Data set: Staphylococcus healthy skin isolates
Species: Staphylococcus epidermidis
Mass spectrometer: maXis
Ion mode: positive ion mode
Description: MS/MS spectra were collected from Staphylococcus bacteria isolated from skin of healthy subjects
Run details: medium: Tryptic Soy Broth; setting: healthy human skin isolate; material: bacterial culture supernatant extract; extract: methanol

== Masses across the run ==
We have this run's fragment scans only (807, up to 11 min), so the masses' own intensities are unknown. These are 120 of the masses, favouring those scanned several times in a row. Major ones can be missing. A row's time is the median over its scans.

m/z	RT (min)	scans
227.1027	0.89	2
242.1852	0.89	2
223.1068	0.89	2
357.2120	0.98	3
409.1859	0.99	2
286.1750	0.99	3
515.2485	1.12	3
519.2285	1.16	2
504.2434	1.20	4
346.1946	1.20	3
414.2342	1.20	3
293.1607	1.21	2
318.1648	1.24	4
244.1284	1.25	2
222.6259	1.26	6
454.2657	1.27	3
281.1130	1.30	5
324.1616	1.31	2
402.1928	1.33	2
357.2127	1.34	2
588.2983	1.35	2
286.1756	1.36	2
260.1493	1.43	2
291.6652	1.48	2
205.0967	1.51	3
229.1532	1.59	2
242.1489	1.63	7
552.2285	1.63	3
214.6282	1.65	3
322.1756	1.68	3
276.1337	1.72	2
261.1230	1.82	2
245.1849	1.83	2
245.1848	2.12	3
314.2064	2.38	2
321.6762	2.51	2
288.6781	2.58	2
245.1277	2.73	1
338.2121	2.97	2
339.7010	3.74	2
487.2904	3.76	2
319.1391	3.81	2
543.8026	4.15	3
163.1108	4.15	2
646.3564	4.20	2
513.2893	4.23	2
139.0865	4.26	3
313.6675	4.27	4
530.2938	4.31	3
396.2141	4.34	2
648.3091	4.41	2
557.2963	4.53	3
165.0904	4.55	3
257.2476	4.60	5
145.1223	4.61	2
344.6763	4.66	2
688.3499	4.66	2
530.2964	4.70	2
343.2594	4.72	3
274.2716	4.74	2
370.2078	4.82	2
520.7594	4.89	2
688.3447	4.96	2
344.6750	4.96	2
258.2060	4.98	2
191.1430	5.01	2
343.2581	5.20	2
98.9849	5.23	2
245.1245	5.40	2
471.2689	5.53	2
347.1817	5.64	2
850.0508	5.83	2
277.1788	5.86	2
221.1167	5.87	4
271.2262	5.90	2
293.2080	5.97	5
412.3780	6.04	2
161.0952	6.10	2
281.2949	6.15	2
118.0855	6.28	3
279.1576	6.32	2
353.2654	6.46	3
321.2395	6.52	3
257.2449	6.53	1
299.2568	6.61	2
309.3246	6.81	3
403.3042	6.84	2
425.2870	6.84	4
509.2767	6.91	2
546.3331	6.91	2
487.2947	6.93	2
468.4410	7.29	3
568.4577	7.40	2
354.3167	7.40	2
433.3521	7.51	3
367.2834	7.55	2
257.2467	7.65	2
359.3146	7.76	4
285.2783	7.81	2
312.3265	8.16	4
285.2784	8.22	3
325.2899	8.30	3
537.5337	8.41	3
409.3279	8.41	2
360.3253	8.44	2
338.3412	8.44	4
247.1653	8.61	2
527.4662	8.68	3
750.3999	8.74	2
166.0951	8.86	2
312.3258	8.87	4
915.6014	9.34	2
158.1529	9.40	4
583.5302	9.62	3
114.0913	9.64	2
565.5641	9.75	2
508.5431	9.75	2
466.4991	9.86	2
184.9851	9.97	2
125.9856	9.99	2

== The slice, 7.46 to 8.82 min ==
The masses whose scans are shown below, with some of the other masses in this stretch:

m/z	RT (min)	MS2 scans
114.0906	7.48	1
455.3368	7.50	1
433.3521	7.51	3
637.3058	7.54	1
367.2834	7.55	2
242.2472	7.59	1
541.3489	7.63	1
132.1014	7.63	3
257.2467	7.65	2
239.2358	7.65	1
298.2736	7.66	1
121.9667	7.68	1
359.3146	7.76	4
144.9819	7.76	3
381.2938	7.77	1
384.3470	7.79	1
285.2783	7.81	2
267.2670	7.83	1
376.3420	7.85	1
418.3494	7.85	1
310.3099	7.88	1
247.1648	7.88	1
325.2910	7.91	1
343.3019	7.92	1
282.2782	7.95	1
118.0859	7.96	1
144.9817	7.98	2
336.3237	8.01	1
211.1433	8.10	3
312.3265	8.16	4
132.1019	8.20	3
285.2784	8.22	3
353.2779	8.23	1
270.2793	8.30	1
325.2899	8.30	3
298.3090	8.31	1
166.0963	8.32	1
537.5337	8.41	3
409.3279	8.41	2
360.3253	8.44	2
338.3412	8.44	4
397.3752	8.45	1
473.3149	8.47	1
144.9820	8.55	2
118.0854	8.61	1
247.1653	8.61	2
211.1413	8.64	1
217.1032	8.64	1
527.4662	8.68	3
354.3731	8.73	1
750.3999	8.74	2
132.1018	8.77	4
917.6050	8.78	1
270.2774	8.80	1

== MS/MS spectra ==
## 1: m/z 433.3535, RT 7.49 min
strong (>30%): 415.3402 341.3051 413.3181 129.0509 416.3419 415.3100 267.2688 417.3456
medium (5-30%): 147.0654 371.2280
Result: Ion formula probably C24H49O6+. A better scan would help confirm this. Some main peaks are unassigned, so the spectrum may be mixed.

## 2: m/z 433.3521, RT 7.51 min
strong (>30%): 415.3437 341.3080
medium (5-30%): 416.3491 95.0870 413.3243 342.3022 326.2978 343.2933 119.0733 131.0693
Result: [M+H]+ of C24H48O6; a weak lead is 3-(2,3-Dihydroxypropoxy)-2-hydroxypropyl stearate, CCCCCCCCCCCCCCCCCC(=O)OCC(O)COCC(O)CO or something close to it. Class: Glycerolipids.
Ranked candidates for C24H48O6 [M+H]+:
  3-(2,3-Dihydroxypropoxy)-2-hydroxypropyl stearate, CCCCCCCCCCCCCCCCCC(=O)OCC(O)COCC(O)CO (33%)
  CC(C)CCCCCCCCCCCCCCC(=O)OCC(O)COCC(O)CO (11%)
  [2-(2,3-dihydroxypropoxy)-3-hydroxypropyl] octadecanoate, CCCCCCCCCCCCCCCCCC(=O)OCC(CO)OCC(O)CO (3%)
  something else (53%)
Annotated peaks:
  95.0870: C7H11+
  131.0693: C6H11O3+
  341.3080: C21H41O3+ (C3H8O3 lost)
  415.3437: C24H47O5+ (H2O lost)

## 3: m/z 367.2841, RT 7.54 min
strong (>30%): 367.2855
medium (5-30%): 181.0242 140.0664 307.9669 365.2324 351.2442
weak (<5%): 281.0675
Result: Ion formula probably C20H40NaO4+. This ion alone may not settle the call.

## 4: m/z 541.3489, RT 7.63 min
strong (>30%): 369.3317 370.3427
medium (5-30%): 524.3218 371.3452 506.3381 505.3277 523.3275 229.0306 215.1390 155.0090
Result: Likely the lipid LPG 20:0 (C26H53O9P, [M+H]+).
Annotated peaks:
  155.0090: C3H8O5P+
  505.3277: C26H50O7P+ (2 H2O lost)

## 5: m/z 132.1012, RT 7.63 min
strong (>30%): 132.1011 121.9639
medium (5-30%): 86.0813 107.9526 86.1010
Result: Ion formula C6H14NO2+; adduct and structure open.

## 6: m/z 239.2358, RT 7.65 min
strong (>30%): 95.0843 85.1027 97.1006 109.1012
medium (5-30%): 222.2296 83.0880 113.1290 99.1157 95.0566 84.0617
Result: Likely formula C16H32O2 ([M+H-H2O]+, ion C16H31O+). A better scan would help confirm this.
Ranked candidates for C16H32O2 [M+H-H2O]+:
  Palmitic acid, CCCCCCCCCCCCCCCC(=O)O (26%)
  2,3-dimethyltetradecanoic acid, CCCCCCCCCCCC(C)C(C)C(=O)O (6%)
  3,5-dimethyl-tetradecanoic acid, CCCCCCCCCC(C)CC(C)CC(=O)O (3%)
  something else (65%)
Annotated peaks:
  85.1027: C6H13+
  95.0843: C7H11+
  97.1006: C7H13+
  99.1157: C7H15+
  109.1012: C8H13+

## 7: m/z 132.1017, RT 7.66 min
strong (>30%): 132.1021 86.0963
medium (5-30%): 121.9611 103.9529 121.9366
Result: Likely formula C6H13NO2 ([M+H]+, ion C6H14NO2+). Class: Carboxylic acids and derivatives.
Annotated peaks:
  86.0963: C5H12N+ (CH2O2 lost)
  132.1021: precursor

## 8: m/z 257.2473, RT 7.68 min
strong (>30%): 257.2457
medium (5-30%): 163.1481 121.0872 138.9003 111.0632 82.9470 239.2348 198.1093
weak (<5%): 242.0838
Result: Ion formula probably C16H33O2+. A better scan would help confirm this.

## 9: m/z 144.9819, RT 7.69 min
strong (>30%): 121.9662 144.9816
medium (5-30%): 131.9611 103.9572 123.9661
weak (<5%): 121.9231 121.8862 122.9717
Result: Likely inorganic or metal-containing ion.

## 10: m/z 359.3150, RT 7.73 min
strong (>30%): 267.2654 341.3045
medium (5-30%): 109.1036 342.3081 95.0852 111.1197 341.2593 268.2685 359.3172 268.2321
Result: Tentatively the lipid MG 18:0 (C21H42O4, [M+H]+). A better scan would help confirm this.
Annotated peaks:
  95.0852: C7H11+
  267.2654: C18H35O+ (C3H8O3 lost)
  341.3045: C21H41O3+ (H2O lost)
  359.3172: precursor

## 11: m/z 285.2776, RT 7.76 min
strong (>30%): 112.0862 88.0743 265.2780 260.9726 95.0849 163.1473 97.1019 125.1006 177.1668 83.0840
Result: Ion formula C18H37O2+; adduct and structure open. A better scan would help confirm this.

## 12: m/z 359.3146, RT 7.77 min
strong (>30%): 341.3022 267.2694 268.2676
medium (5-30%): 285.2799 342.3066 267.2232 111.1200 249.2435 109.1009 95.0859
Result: Tentatively the lipid MG 18:0 (C21H42O4, [M+H]+).
Annotated peaks:
  95.0859: C7H11+
  109.1009: C8H13+
  267.2694: C18H35O+ (C3H8O3 lost)
  285.2799: C18H37O2+ (C3H6O2 lost)
  341.3022: C21H41O3+ (H2O lost)

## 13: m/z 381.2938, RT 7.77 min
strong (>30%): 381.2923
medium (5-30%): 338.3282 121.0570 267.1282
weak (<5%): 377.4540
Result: Elutes with scan 10, and together they fit one molecule, C21H42O4, as [M+H]+ there and [M+Na]+ here. So this ion is probably C21H42NaO4+.

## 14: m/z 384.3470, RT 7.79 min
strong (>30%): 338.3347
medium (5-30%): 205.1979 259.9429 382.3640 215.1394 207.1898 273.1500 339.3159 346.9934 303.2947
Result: Ion formula probably C23H46NO3+. A better scan would help confirm this. Some main peaks are unassigned, so the spectrum may be mixed.

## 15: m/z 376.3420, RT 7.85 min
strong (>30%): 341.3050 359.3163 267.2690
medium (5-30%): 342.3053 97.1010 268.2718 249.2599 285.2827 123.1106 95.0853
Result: Tentatively the lipid MG 18:0 (C21H42O4, [M+NH4]+).
Annotated peaks:
  95.0853: C7H11+
  97.1010: C7H13+
  249.2599: C18H33+
  267.2690: C18H35O+
  341.3050: C21H41O3+ (H2O + NH3 lost)
  359.3163: C21H43O4+ (NH3 lost)

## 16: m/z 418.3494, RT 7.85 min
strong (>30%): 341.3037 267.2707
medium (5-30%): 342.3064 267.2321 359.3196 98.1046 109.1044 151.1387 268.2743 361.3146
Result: Ion formula probably C23H48NO5+.
Annotated peaks:
  267.2707: C18H35O+
  341.3037: C21H41O3+ (C2H7NO2 lost)

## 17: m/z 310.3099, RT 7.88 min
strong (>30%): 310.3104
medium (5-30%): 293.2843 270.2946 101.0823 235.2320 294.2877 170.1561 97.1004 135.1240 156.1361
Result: Ion formula probably C20H40NO+.

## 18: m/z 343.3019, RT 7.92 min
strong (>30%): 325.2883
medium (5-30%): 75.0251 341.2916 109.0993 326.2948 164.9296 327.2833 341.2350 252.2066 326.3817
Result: Tentative formulas, best first: C24H39O+, score 0.71; C21H43OS+, score 0.14. Assuming C24H39O+: assigned ions: 325.2883 C24H37+, 109.0993 C8H13+.

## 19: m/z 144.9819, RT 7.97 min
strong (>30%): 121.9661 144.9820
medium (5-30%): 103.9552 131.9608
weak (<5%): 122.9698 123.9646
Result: Likely inorganic or metal-containing ion.

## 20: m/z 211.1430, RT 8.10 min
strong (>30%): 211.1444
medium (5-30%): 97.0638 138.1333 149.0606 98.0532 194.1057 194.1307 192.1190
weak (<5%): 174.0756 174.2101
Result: Ion formula probably C11H19N2O2+. A better scan would help confirm this.

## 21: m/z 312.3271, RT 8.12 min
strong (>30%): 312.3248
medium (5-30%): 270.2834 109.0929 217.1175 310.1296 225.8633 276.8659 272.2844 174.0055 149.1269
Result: Ion formula probably C20H42NO+. A better scan would help confirm this.

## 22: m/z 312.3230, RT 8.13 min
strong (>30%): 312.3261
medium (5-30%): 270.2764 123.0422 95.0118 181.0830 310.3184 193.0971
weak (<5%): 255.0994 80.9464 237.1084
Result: Ion formula probably C20H42NO+. A better scan would help confirm this.

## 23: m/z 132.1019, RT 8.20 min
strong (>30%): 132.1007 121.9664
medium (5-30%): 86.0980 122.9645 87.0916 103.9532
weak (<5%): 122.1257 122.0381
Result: Ion formula C6H14NO2+; adduct and structure open. A better scan would help confirm this.

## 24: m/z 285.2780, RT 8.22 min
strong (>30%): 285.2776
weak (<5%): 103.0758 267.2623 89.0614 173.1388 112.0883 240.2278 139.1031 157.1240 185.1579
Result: Ion formula probably C18H37O2+.

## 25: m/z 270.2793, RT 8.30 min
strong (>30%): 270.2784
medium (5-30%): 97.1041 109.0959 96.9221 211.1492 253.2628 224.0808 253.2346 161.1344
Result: Ion formula probably C17H36NO+. A better scan would help confirm this.

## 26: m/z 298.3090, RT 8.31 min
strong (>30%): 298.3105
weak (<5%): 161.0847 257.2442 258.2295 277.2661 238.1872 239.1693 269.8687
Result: Ion formula probably C19H40NO+.

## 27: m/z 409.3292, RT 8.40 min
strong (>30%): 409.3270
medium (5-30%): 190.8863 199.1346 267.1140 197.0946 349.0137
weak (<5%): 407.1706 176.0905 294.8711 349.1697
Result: Ion formula probably C23H46NaO4+. This ion alone may not settle the call.

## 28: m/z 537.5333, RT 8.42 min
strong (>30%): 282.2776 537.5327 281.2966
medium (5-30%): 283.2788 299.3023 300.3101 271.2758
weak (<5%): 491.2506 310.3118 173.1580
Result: [M+H]+ of C34H68N2O2; a weak lead is N-[2-(hexadecanoylamino)ethyl]hexadecanamide, CCCCCCCCCCCCCCCC(=O)NCCNC(=O)CCCCCCCCCCCCCCC or something close to it.
Annotated peaks:
  271.2758: C16H35N2O+
  281.2966: C18H37N2+
  282.2776: C18H36NO+
  299.3023: C18H39N2O+
  310.3118: C20H40NO+
  537.5327: precursor

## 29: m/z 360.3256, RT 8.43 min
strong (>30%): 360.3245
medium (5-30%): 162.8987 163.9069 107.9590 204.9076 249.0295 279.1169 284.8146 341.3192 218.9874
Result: Ion formula C22H43NNaO+; adduct and structure open. This ion alone may not settle the call. Some main peaks are unassigned, so the spectrum may be mixed.

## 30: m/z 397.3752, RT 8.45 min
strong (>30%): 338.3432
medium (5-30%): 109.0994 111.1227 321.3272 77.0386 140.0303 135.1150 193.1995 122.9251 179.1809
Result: Ion formula probably C24H49N2O2+. A better scan would help confirm this.
Ranked candidates for C24H48N2O2 [M+H]+:
  N-(20-acetamidoicosyl)acetamide, CC(=O)NCCCCCCCCCCCCCCCCCCCCNC(C)=O (8%)
  CCCCCCCCCCCCCCCCCC(=O)NCCCCNC(C)=O (in silico) (6%)
  something else (86%)
Annotated peaks:
  77.0386: C6H5+
  109.0994: C8H13+
  135.1150: C10H15+
  179.1809: C13H23+
  321.3272: C21H41N2+ (C3H8O2 lost)
  338.3432: C22H44NO+ (C2H5NO lost)

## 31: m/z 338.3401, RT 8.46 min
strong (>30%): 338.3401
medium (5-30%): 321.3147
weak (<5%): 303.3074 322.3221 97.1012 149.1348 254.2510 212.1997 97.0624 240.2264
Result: Likely the lipid FA 22:1 amide (C22H43NO, [M+H]+).
Annotated peaks:
  97.1012: C7H13+
  212.1997: C13H26NO+
  303.3074: C22H39+ (H2O + NH3 lost)
  321.3147: C22H41O+ (NH3 lost)
  338.3401: precursor

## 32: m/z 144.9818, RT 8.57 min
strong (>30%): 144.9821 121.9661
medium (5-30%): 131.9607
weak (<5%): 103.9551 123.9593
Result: Likely inorganic or metal-containing ion.

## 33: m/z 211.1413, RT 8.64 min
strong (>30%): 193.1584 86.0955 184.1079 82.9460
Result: Ion formula C11H19N2O2+; adduct and structure open. A better scan would help confirm this.

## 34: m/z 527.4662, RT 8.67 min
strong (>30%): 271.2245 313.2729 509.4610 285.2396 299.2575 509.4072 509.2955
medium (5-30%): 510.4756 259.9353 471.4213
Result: Ion formula probably C32H63O5+.

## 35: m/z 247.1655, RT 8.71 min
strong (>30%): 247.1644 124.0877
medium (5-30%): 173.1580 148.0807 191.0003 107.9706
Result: Ion formula probably C12H19N6+. A better scan would help confirm this.

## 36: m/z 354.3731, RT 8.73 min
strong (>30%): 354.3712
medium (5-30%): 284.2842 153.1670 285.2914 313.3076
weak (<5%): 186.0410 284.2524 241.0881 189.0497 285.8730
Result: Ion formula C23H48NO+; adduct and structure open. A better scan would help confirm this.

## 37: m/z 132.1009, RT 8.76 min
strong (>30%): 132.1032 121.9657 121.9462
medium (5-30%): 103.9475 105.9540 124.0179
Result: Ion formula probably C6H14NO2+. Some main peaks are unassigned, so the spectrum may be mixed.

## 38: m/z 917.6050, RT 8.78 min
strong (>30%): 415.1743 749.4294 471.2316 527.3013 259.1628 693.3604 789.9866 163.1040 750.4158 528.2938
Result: [M+H]+ of C56H84O10; best candidate, uncertain: CC(C)(C)c1cc(CCC(=O)OCC(CO)(COC(=O)CCc2cc(C(C)(C)C)c(O)c(C(C)(C)C)c2)COC(=O)CCc2cc(C(C)(C)C)c(O)c(C(C)(C)C)c2)cc(C(C)(C)C)c1O. A better scan would help confirm this.
Ranked candidates for C56H84O10 [M+H]+:
  CC(C)(C)c1cc(CCC(=O)OCC(CO)(COC(=O)CCc2cc(C(C)(C)C)c(O)c(C(C)(C)C)c2)COC(=O)CCc2cc(C(C)(C)C)c(O)c(C(C)(C)C)c2)cc(C(C)(C)C)c1O (60%)
  something else (40%)
Annotated peaks:
  415.1743: C23H27O7+
  527.3013: C31H43O7+
  693.3604: C40H53O10+
  749.4294: C44H61O10+

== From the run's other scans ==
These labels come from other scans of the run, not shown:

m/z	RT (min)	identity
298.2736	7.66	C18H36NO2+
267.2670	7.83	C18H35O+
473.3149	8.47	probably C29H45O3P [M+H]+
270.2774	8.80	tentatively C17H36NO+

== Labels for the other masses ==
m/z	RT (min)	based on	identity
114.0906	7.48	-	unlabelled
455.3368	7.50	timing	probably [M+Na]+ of the molecule that gives 433.3521 (C24H48O6), usually a lab contaminant
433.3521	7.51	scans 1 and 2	tentatively 3-(2,3-Dihydroxypropoxy)-2-hydroxypropyl stearate or an isomer, C24H48O6 [M+H]+, usually a lab contaminant
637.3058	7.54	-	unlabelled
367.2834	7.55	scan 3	tentatively C20H40NaO4+
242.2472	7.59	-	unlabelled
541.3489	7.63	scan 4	likely LPG 20:0, C26H53O9P [M+H]+
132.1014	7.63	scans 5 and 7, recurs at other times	probably C6H13NO2 [M+H]+ (perhaps background, or a peak's tail)
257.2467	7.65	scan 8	tentatively C16H33O2+
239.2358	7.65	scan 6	probably C16H32O2 [M+H-H2O]+
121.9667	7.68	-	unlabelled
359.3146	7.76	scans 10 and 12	tentatively MG 18:0, C21H42O4 [M+H]+
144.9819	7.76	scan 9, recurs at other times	probably an inorganic or metal-containing ion (perhaps background, or a peak's tail)
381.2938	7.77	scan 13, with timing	probably [M+Na]+ of the molecule that gives 359.3146 (tentatively MG 18:0)
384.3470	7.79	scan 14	tentatively C23H46NO3+ (the spectrum may be mixed)
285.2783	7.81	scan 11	probably C18H37O2+
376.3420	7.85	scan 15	tentatively MG 18:0, C21H42O4 [M+NH4]+
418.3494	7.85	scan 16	tentatively C23H48NO5+
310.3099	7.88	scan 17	tentatively C20H40NO+
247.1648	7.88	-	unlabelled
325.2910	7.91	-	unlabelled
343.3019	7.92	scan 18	unlabelled
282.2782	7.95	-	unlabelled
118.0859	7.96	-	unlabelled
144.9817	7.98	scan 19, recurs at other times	probably an inorganic or metal-containing ion (perhaps background, or a peak's tail)
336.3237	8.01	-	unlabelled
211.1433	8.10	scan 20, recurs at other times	tentatively C11H19N2O2+ (perhaps background, or a peak's tail)
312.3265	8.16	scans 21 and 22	tentatively C20H42NO+
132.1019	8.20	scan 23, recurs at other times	probably C6H14NO2+ (perhaps background, or a peak's tail)
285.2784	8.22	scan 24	tentatively C18H37O2+
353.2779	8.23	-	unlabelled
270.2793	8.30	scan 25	tentatively C17H36NO+
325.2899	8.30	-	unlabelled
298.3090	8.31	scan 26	tentatively C19H40NO+
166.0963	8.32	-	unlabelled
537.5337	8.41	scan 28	tentatively N-[2-(hexadecanoylamino)ethyl]hexadecanamide or an isomer, C34H68N2O2 [M+H]+, usually a lab contaminant
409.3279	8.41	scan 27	tentatively C23H46NaO4+
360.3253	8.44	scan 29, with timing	probably [M+Na]+ of the molecule that gives 338.3412 (likely FA 22:1 amide), usually a lab contaminant
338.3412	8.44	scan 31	likely FA 22:1 amide, C22H43NO [M+H]+, usually a lab contaminant
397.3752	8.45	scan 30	tentatively C24H49N2O2+
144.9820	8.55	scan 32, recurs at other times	probably an inorganic or metal-containing ion (perhaps background, or a peak's tail)
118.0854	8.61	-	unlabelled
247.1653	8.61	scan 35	tentatively C12H19N6+
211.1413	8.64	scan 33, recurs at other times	probably C11H19N2O2+ (perhaps background, or a peak's tail)
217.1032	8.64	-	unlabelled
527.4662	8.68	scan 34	tentatively C32H63O5+
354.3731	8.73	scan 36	probably C23H48NO+
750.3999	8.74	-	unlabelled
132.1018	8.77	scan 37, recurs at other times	tentatively C6H14NO2+ (the spectrum may be mixed) (perhaps background, or a peak's tail)
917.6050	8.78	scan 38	tentatively CC(C)(C)c1cc(CCC(=O)OCC(CO)(COC(=O)CCc2cc(C(C)(C)C)c(O)c(C(C)(C)C)c2)COC(=O)CCc2cc(C(C)(C)C)c(O)c(C(C)(C)C)c2)cc(C(C)(C)C)c1O, C56H84O10 [M+H]+, usually a lab contaminant

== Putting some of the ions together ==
- At 7.51 min, 2 masses probably come from one molecule, tentatively 3-(2,3-Dihydroxypropoxy)-2-hydroxypropyl stearate or an isomer (C24H48O6), usually a lab contaminant: 433.3521 [M+H]+ and 455.3368 [M+Na]+.
- At 7.76 min, 2 masses probably come from one molecule, tentatively MG 18:0 (C21H42O4): 359.3146 [M+H]+ and 381.2938 [M+Na]+.
- At 8.44 min, 2 masses probably come from one molecule, likely FA 22:1 amide (C22H43NO), usually a lab contaminant: 338.3412 [M+H]+ and 360.3253 [M+Na]+.